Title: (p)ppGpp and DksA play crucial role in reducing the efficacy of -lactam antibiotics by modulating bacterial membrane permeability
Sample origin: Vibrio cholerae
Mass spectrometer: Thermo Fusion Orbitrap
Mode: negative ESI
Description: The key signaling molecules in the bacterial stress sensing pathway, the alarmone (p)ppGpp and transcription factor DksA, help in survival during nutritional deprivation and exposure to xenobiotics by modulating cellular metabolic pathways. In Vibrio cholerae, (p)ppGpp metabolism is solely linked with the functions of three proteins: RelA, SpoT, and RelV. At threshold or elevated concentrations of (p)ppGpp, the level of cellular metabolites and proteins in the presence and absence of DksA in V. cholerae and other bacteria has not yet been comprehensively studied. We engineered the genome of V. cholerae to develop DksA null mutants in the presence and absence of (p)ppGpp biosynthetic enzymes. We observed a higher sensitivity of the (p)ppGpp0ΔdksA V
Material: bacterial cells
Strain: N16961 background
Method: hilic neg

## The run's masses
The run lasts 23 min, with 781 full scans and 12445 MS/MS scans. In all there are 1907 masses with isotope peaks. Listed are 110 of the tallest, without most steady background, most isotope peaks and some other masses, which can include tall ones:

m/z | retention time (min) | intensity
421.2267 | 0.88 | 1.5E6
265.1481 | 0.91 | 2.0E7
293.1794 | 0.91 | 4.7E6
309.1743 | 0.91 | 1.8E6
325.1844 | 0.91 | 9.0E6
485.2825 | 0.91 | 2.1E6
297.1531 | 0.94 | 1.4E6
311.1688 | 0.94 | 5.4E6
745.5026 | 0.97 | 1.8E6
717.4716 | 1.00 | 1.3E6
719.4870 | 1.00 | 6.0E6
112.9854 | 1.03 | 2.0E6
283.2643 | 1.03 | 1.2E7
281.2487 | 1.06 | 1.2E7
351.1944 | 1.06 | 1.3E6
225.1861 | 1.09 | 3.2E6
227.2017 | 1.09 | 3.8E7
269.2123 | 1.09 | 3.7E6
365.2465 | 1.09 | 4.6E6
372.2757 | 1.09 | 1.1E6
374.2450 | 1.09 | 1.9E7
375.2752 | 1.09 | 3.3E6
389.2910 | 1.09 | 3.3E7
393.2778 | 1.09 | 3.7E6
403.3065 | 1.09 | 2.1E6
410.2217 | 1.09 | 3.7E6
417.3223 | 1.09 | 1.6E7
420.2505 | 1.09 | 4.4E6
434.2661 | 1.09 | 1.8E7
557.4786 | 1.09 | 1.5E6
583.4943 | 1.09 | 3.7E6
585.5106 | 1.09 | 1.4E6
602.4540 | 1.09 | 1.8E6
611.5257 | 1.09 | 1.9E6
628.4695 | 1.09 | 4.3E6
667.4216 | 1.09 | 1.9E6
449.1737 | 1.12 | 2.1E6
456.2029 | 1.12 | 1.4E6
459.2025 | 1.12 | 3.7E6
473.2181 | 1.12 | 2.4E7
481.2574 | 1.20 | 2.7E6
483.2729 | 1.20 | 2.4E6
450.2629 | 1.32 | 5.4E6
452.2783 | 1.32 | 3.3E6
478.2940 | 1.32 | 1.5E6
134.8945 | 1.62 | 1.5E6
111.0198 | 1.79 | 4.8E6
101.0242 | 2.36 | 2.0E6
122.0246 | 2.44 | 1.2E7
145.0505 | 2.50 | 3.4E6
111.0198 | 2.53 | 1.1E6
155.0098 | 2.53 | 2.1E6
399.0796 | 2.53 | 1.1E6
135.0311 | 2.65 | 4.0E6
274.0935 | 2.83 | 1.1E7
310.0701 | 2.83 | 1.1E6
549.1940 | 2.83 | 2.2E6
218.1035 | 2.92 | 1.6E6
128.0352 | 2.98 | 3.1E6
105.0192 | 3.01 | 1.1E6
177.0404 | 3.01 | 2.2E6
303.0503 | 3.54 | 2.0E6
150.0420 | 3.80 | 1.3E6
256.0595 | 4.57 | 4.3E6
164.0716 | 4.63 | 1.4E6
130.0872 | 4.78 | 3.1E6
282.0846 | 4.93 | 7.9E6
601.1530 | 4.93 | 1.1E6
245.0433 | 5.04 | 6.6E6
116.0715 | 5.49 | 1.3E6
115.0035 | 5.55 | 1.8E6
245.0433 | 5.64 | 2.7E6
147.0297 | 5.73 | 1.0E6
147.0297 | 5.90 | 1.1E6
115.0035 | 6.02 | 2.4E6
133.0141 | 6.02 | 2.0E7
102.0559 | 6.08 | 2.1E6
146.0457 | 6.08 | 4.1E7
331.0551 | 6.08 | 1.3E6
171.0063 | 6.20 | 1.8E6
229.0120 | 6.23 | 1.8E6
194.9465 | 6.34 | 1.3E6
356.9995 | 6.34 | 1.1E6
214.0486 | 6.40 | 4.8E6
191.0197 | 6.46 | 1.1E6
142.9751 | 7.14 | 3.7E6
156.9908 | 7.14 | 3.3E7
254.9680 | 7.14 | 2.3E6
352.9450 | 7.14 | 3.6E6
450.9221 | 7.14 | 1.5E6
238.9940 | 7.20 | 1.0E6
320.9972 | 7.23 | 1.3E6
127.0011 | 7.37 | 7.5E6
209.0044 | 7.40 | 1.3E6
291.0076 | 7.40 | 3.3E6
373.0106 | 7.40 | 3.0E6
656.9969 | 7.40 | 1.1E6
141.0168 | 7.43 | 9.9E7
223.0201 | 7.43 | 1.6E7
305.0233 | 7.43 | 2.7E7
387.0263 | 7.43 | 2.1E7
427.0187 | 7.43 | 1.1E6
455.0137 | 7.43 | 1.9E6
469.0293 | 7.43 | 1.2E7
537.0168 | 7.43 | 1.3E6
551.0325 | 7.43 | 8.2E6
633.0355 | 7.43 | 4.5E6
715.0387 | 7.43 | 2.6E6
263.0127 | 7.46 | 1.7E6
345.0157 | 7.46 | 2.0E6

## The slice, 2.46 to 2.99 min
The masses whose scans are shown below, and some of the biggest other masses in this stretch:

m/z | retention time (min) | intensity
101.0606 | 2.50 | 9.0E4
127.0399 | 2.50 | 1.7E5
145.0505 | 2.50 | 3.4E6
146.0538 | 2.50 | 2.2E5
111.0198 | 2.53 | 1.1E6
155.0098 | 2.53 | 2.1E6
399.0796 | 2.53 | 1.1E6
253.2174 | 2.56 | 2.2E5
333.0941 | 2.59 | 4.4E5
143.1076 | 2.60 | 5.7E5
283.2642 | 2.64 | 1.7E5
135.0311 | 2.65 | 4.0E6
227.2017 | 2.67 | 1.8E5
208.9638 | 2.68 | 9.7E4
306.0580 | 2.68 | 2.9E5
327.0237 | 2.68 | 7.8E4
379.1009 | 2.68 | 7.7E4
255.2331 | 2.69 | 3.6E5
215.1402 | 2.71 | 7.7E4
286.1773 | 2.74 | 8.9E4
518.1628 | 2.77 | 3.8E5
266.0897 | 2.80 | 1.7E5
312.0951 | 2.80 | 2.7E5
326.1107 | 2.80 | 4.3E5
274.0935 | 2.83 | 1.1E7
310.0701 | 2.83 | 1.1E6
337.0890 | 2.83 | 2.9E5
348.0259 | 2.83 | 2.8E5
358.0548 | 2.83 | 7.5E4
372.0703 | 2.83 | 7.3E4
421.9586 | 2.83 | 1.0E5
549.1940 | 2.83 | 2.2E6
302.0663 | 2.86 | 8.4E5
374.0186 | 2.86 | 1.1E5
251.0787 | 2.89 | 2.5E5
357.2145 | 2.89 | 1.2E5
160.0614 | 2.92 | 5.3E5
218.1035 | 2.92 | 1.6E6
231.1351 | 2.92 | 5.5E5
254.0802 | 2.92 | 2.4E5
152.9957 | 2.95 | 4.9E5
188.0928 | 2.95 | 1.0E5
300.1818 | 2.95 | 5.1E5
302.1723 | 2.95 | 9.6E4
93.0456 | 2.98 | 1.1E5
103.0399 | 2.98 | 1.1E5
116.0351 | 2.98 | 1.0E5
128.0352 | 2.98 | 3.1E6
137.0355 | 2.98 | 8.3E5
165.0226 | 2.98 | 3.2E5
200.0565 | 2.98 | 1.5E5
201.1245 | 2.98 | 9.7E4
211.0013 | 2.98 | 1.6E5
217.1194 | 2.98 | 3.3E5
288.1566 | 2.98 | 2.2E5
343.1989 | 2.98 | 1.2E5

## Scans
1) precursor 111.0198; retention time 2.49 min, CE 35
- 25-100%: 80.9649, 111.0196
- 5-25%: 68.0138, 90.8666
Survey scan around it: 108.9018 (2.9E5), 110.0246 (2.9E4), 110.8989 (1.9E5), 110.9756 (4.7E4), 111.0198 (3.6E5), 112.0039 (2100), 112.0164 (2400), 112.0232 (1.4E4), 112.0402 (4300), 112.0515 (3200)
Best ion formula, uncertain: C4H3N2O2-. A better scan would help confirm this.

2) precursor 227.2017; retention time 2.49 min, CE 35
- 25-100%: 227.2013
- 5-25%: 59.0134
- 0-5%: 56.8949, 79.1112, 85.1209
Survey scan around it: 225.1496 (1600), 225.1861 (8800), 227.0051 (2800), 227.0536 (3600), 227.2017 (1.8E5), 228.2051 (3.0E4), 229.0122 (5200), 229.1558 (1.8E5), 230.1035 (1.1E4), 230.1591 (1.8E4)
Likely formula C14H28O2 ([M-H]-, ion C14H27O2-). Estimated probability 0.76.
Candidates for C14H28O2 [M-H]-, with the chance of each: Dodecyl acetate, CCCCCCCCCCCCOC(C)=O (0.25); dodecan-6-yl acetate, CCCCCCC(CCCCC)OC(C)=O (0.04); 10-methylundecyl acetate, CC(=O)OCCCCCCCCCC(C)C (0.03); other (0.68)
Annotated peaks: 59.0134: C2H3O2- (loss of C12H24); 227.2013: C14H27O2- precursor

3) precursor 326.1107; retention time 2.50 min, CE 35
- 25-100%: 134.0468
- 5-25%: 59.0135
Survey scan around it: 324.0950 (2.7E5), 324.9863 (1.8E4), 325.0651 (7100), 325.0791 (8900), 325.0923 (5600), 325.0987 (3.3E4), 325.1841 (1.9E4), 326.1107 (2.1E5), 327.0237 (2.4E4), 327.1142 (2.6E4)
[M+CH3COO]- of C10H13N5O4, probably Adenosine, Nc1ncnc2c1ncn2C1OC(CO)C(O)C1O. Estimated probability 0.72. Class: Purine nucleosides.
Candidates for C10H13N5O4 [M+CH3COO]-, with the chance of each: Adenosine, Nc1ncnc2c1ncn2C1OC(CO)C(O)C1O (0.72); other (0.28)
Annotated peaks: 59.0135: C2H3O2-; 134.0468: C5H4N5- deprotonated adenine

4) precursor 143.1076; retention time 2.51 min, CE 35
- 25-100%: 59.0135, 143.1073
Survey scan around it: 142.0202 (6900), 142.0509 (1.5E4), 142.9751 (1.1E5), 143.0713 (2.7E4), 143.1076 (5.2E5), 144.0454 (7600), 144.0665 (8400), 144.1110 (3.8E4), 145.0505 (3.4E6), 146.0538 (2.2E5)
Likely formula C8H16O2 ([M-H]-, ion C8H15O2-). Estimated probability 0.81.
Candidates for C8H16O2 [M-H]-, with the chance of each: Hexyl acetate, CCCCCCOC(C)=O (0.25); other (0.75)
Annotated peaks: 59.0135: C2H3O2- (loss of C6H12); 143.1073: C8H15O2- precursor

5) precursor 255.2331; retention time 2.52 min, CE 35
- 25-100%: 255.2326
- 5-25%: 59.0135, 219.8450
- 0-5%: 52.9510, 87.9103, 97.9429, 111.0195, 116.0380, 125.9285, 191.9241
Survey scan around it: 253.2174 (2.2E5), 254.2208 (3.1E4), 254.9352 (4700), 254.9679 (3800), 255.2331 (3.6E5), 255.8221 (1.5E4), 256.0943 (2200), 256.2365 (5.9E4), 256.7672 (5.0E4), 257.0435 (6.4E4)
Likely formula C16H32O2 ([M-H]-, ion C16H31O2-).

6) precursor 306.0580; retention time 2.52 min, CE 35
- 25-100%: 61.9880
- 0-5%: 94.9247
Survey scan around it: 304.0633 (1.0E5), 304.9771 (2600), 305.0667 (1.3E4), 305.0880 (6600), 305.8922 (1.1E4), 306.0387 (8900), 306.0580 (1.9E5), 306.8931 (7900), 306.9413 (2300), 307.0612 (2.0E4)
Tentative formulas, best first: C9H12N3O9-, score 0.74.

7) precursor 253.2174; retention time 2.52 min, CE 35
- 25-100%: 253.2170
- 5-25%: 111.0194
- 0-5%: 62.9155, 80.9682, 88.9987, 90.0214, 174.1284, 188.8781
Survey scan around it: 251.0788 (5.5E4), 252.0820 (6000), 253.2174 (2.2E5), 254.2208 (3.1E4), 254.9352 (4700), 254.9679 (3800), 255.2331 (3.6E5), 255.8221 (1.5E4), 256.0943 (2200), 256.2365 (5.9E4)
Best ion formula, uncertain: C16H29O2-.

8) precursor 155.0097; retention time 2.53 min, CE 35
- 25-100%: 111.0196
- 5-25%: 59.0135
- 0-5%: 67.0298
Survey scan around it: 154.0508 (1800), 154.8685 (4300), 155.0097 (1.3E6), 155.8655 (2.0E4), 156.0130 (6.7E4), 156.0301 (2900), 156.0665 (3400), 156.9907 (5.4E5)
Likely formula C5H4N2O4 ([M-H]-, ion C5H3N2O4-). Estimated probability 0.97.
Candidates for C5H4N2O4 [M-H]-, with the chance of each: Orotic acid, O=C(O)c1cc(O)nc(O)n1 (0.15); other (0.85)
Annotated peaks: 59.0135: C2H3O2- (loss of C3N2O2); 111.0196: C4H3N2O2- (loss of CO2)

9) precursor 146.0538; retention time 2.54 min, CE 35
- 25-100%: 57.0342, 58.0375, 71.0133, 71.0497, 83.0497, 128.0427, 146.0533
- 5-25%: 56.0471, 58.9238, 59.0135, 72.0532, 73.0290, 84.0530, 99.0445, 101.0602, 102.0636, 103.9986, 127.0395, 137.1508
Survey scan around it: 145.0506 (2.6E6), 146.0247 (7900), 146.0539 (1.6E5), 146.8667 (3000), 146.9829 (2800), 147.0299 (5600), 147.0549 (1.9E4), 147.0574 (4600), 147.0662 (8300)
Best ion formula, uncertain: C6H9O4-. What was isolated is the M+1 isotope of that ion. Estimated probability 0.87.

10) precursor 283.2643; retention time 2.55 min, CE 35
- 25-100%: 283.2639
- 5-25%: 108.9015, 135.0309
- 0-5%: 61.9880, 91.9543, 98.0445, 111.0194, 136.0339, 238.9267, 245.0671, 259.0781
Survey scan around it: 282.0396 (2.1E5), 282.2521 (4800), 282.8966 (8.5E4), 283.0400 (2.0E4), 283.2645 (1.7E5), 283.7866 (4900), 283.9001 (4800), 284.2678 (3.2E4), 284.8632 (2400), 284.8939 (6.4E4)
Composition C18H35O2-; not identified further.

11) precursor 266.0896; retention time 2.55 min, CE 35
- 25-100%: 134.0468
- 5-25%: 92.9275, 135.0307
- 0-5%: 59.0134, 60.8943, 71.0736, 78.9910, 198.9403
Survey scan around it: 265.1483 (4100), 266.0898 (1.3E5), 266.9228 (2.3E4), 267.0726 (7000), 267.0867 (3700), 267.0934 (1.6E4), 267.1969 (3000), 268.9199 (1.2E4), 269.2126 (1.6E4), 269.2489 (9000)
Comes out with scan 3, and the two masses fit one molecule, C10H13N5O4, as [M+CH3COO]- there and [M-H]- here. Tentatively Adenosine, Nc1ncnc2c1ncn2C1OC(CO)C(O)C1O or a related isomer (C10H13N5O4, [M-H]-). Estimated probability 0.50.
Candidates for C10H13N5O4 [M-H]-, with the chance of each: Adenosine, Nc1ncnc2c1ncn2C1OC(CO)C(O)C1O (0.20); Nc1ncnc2c1ncn2C(CO)OC(C=O)CO (0.06); other (0.74)
Annotated peaks: 59.0134: C2H3O2-; 134.0468: C5H4N5- (loss of C5H8O4); 135.0307: C5H3N4O- (loss of C5H9NO3)

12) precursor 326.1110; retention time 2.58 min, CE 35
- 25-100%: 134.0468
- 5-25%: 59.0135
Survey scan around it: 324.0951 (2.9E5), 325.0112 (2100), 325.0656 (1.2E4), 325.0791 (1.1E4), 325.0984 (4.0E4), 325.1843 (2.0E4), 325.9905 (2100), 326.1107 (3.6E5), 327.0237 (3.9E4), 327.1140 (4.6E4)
[M+CH3COO]- of C10H13N5O4, probably Adenosine, Nc1ncnc2c1ncn2C1OC(CO)C(O)C1O. Estimated probability 0.72. Class: Purine nucleosides.
Candidates for C10H13N5O4 [M+CH3COO]-, with the chance of each: Adenosine, Nc1ncnc2c1ncn2C1OC(CO)C(O)C1O (0.72); other (0.28)
Annotated peaks: 59.0135: C2H3O2-; 134.0468: C5H4N5- deprotonated adenine

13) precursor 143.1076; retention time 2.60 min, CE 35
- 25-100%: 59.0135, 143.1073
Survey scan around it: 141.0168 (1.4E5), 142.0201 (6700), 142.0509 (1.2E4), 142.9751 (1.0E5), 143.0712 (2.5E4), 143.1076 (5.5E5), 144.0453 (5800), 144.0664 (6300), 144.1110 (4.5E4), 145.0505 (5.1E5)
Likely formula C8H16O2 ([M-H]-, ion C8H15O2-). Estimated probability 0.82.
Candidates for C8H16O2 [M-H]-, with the chance of each: Hexyl acetate, CCCCCCOC(C)=O (0.25); other (0.75)
Annotated peaks: 59.0135: C2H3O2- (loss of C6H12); 143.1073: C8H15O2- precursor

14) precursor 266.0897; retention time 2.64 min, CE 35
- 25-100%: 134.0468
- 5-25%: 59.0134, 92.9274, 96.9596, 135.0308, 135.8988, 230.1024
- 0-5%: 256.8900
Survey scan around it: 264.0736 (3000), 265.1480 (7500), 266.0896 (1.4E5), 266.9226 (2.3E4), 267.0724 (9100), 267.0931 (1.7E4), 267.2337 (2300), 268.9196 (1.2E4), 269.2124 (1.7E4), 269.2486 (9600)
Comes out with scan 3, and together they fit one molecule, C10H13N5O4, as [M+CH3COO]- there and [M-H]- here. The ion is then C10H12N5O4-.
Candidates for C10H13N5O4 [M-H]-, with the chance of each: Adenosine, Nc1ncnc2c1ncn2C1OC(CO)C(O)C1O (0.20); Nc1ncnc2c1ncn2C(CO)OC(C=O)CO (0.06); other (0.74)
Annotated peaks: 59.0134: C2H3O2-; 134.0468: C5H4N5- (loss of C5H8O4); 135.0308: C5H3N4O- (loss of C5H9NO3)

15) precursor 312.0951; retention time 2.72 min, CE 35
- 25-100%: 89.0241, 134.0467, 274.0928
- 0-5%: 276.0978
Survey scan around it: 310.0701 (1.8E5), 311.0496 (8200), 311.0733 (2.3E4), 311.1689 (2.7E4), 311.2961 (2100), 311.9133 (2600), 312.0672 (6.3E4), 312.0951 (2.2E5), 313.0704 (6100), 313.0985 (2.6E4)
This mass peaks at the same time as that of scan 3, and together they fit one molecule, C10H13N5O4, as [M+CH3COO]- there and [M+HCOO]- here. The ion is then C11H14N5O6-.
Annotated peaks: 89.0241: C3H5O3-; 134.0467: C5H4N5- (loss of C6H10O6)

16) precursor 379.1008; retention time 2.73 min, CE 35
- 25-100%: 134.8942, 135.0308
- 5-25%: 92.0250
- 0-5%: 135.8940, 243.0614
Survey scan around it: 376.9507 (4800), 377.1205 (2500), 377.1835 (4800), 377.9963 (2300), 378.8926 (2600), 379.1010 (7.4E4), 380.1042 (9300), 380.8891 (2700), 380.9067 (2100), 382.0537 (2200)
Not annotated.

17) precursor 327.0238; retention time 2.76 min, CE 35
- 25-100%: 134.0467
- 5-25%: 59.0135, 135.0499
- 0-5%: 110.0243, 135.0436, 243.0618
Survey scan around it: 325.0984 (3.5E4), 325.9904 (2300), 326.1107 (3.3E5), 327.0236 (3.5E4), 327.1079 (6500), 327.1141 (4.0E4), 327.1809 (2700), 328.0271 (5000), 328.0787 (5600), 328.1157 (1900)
No annotation. The spectrum may be mixed.

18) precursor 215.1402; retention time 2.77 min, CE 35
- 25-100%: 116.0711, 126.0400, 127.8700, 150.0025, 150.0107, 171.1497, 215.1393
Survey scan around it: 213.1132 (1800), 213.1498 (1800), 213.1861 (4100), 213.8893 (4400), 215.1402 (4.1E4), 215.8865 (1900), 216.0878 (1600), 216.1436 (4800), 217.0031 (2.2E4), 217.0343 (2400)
Tentatively Valylvaline, CC(C)C(N)C(=O)NC(C(=O)O)C(C)C or a related isomer (C10H20N2O3, [M-H]-).

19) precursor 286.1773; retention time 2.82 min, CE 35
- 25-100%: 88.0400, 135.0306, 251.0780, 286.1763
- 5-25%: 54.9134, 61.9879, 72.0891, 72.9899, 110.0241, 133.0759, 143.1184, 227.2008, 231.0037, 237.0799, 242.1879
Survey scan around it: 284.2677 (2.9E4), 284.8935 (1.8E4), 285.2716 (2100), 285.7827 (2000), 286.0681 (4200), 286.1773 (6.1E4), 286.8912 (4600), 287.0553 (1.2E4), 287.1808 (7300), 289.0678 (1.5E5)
Best ion formula, uncertain: C13H24N3O4-.

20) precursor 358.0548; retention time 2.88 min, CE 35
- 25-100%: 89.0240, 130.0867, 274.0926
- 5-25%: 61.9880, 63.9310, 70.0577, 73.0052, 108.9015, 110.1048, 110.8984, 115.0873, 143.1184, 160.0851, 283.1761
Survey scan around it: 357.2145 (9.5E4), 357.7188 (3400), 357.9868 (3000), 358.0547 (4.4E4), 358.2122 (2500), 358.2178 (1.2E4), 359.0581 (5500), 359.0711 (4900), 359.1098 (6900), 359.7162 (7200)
No annotation.

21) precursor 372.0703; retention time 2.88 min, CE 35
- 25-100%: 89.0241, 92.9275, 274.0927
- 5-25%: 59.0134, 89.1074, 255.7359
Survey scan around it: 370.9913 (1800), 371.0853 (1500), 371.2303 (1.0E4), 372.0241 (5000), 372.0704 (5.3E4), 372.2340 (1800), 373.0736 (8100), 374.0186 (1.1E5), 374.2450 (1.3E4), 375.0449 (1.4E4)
Tentative formulas, best first: C11H19NO11P-, score 0.87. If right, neutral C11H20NO11P, [M-H]-. Assuming C11H19NO11P-: assigned product ions: 274.0927 C11H16NO7-, 89.0241 C3H5O3-, 59.0134 C2H3O2-. Losses from the precursor: H3PO4 to 274.0927.

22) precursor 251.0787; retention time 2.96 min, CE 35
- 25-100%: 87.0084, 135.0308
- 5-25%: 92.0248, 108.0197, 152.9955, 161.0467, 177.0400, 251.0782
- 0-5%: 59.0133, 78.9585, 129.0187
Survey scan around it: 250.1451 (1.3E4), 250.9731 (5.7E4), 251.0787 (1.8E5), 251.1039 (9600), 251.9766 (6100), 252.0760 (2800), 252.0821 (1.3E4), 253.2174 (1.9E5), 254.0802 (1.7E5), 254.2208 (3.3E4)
[M-H]- of C10H12N4O4. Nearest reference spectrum Deoxyinosine, O=c1[nH]cnc2c1ncn2C1CC(O)C(CO)O1; the fit is partial, so an isomer is as likely. Class: Nucleosides, nucleotides, and analogues / Purine nucleosides.
Annotated peaks: 92.0248: C4H2N3- (loss of C6H9NO4); 108.0197: C4H2N3O- (loss of C6H9NO3); 135.0308: C5H3N4O- (loss of C5H8O3); 161.0467: C7H5N4O- (loss of C3H6O3); 251.0782: C10H11N4O4- precursor

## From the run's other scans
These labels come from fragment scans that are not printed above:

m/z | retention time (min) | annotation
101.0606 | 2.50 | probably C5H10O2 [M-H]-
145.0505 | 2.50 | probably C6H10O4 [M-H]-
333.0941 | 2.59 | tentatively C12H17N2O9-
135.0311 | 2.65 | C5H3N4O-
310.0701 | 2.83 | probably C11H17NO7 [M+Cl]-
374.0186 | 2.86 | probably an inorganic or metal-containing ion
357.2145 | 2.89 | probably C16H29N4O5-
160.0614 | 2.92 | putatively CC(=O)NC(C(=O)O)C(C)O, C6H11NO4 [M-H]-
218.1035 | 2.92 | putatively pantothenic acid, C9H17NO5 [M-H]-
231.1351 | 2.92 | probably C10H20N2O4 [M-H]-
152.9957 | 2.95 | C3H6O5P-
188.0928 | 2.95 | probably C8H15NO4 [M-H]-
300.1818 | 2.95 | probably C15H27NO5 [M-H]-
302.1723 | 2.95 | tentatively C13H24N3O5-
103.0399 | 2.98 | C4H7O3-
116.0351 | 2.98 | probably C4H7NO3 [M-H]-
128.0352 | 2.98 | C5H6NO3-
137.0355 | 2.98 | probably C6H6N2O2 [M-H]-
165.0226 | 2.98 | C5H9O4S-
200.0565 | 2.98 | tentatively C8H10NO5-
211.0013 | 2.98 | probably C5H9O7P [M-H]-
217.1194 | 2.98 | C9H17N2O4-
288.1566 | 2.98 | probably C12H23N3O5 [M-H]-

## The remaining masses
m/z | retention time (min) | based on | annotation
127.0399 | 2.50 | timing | probably [M-H-H2O]- of the molecule that gives 145.0505 (C6H10O4)
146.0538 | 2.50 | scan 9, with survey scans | probably an isotope peak of 145.0505
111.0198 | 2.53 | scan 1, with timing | C4H3N2O2-, probably an in-source fragment of the molecule that gives 155.0098 (C5H4N2O4)
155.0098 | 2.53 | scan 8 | probably C5H4N2O4 [M-H]-
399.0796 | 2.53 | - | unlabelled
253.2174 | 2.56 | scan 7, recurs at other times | tentatively C16H29O2- (perhaps background, or a peak's tail)
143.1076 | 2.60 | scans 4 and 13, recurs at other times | probably C8H16O2 [M-H]- (perhaps background, or a peak's tail)
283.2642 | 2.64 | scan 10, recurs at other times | probably C18H35O2- (perhaps background, or a peak's tail)
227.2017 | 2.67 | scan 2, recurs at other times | probably C14H28O2 [M-H]- (perhaps background, or a peak's tail)
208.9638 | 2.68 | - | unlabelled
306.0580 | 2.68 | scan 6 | unlabelled
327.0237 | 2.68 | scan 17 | unlabelled
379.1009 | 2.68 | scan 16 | unlabelled
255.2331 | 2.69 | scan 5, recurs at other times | probably C16H32O2 [M-H]- (perhaps background, or a peak's tail)
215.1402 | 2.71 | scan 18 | tentatively Valylvaline or an isomer, C10H20N2O3 [M-H]-
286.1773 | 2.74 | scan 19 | tentatively C13H24N3O4-
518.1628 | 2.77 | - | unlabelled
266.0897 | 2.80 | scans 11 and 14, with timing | probably [M-H]- of the molecule that gives 326.1107 (likely Adenosine)
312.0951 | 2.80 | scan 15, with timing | probably [M+HCOO]- of the molecule that gives 326.1107 (likely Adenosine)
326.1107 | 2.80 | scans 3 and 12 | likely Adenosine, C10H13N5O4 [M+CH3COO]-
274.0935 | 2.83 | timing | probably [M-H]- of the molecule that gives 310.0701 (C11H17NO7)
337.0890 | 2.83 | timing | probably [M+NO3]- of the molecule that gives 310.0701 (C11H17NO7)
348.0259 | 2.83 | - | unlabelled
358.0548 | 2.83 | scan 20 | unlabelled
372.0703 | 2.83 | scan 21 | unlabelled
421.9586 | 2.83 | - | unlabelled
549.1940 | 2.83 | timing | probably [2M-H]- of the molecule that gives 310.0701 (C11H17NO7)
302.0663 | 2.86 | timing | probably [M+Cl]- of the molecule that gives 326.1107 (likely Adenosine)
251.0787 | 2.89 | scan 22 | tentatively Deoxyinosine or an isomer, C10H12N4O4 [M-H]-
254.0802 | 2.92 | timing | probably [M+Cl]- of the molecule that gives 218.1035 (putatively pantothenic acid)
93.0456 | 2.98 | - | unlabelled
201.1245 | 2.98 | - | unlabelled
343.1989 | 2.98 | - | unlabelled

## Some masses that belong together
- At 2.50 min, 2 masses probably come from one molecule, C6H10O4: 145.0505 [M-H]- and 127.0399 [M-H-H2O]-.
- At 2.53 min, 2 masses probably come from one molecule, C5H4N2O4: 155.0098 [M-H]- and 111.0198 fragment.
- At 2.80 min, 4 masses probably come from one molecule, likely Adenosine (C10H13N5O4): 326.1107 [M+CH3COO]-, 266.0897 [M-H]-, 312.0951 [M+HCOO]- and 302.0663 [M+Cl]-.
- At 2.83 min, 4 masses probably come from one molecule, C11H17NO7: 310.0701 [M+Cl]-, 274.0935 [M-H]-, 337.0890 [M+NO3]- and 549.1940 [2M-H]-.
- At 2.92 min, 2 masses probably come from one molecule, putatively pantothenic acid (C9H17NO5): 218.1035 [M-H]- and 254.0802 [M+Cl]-.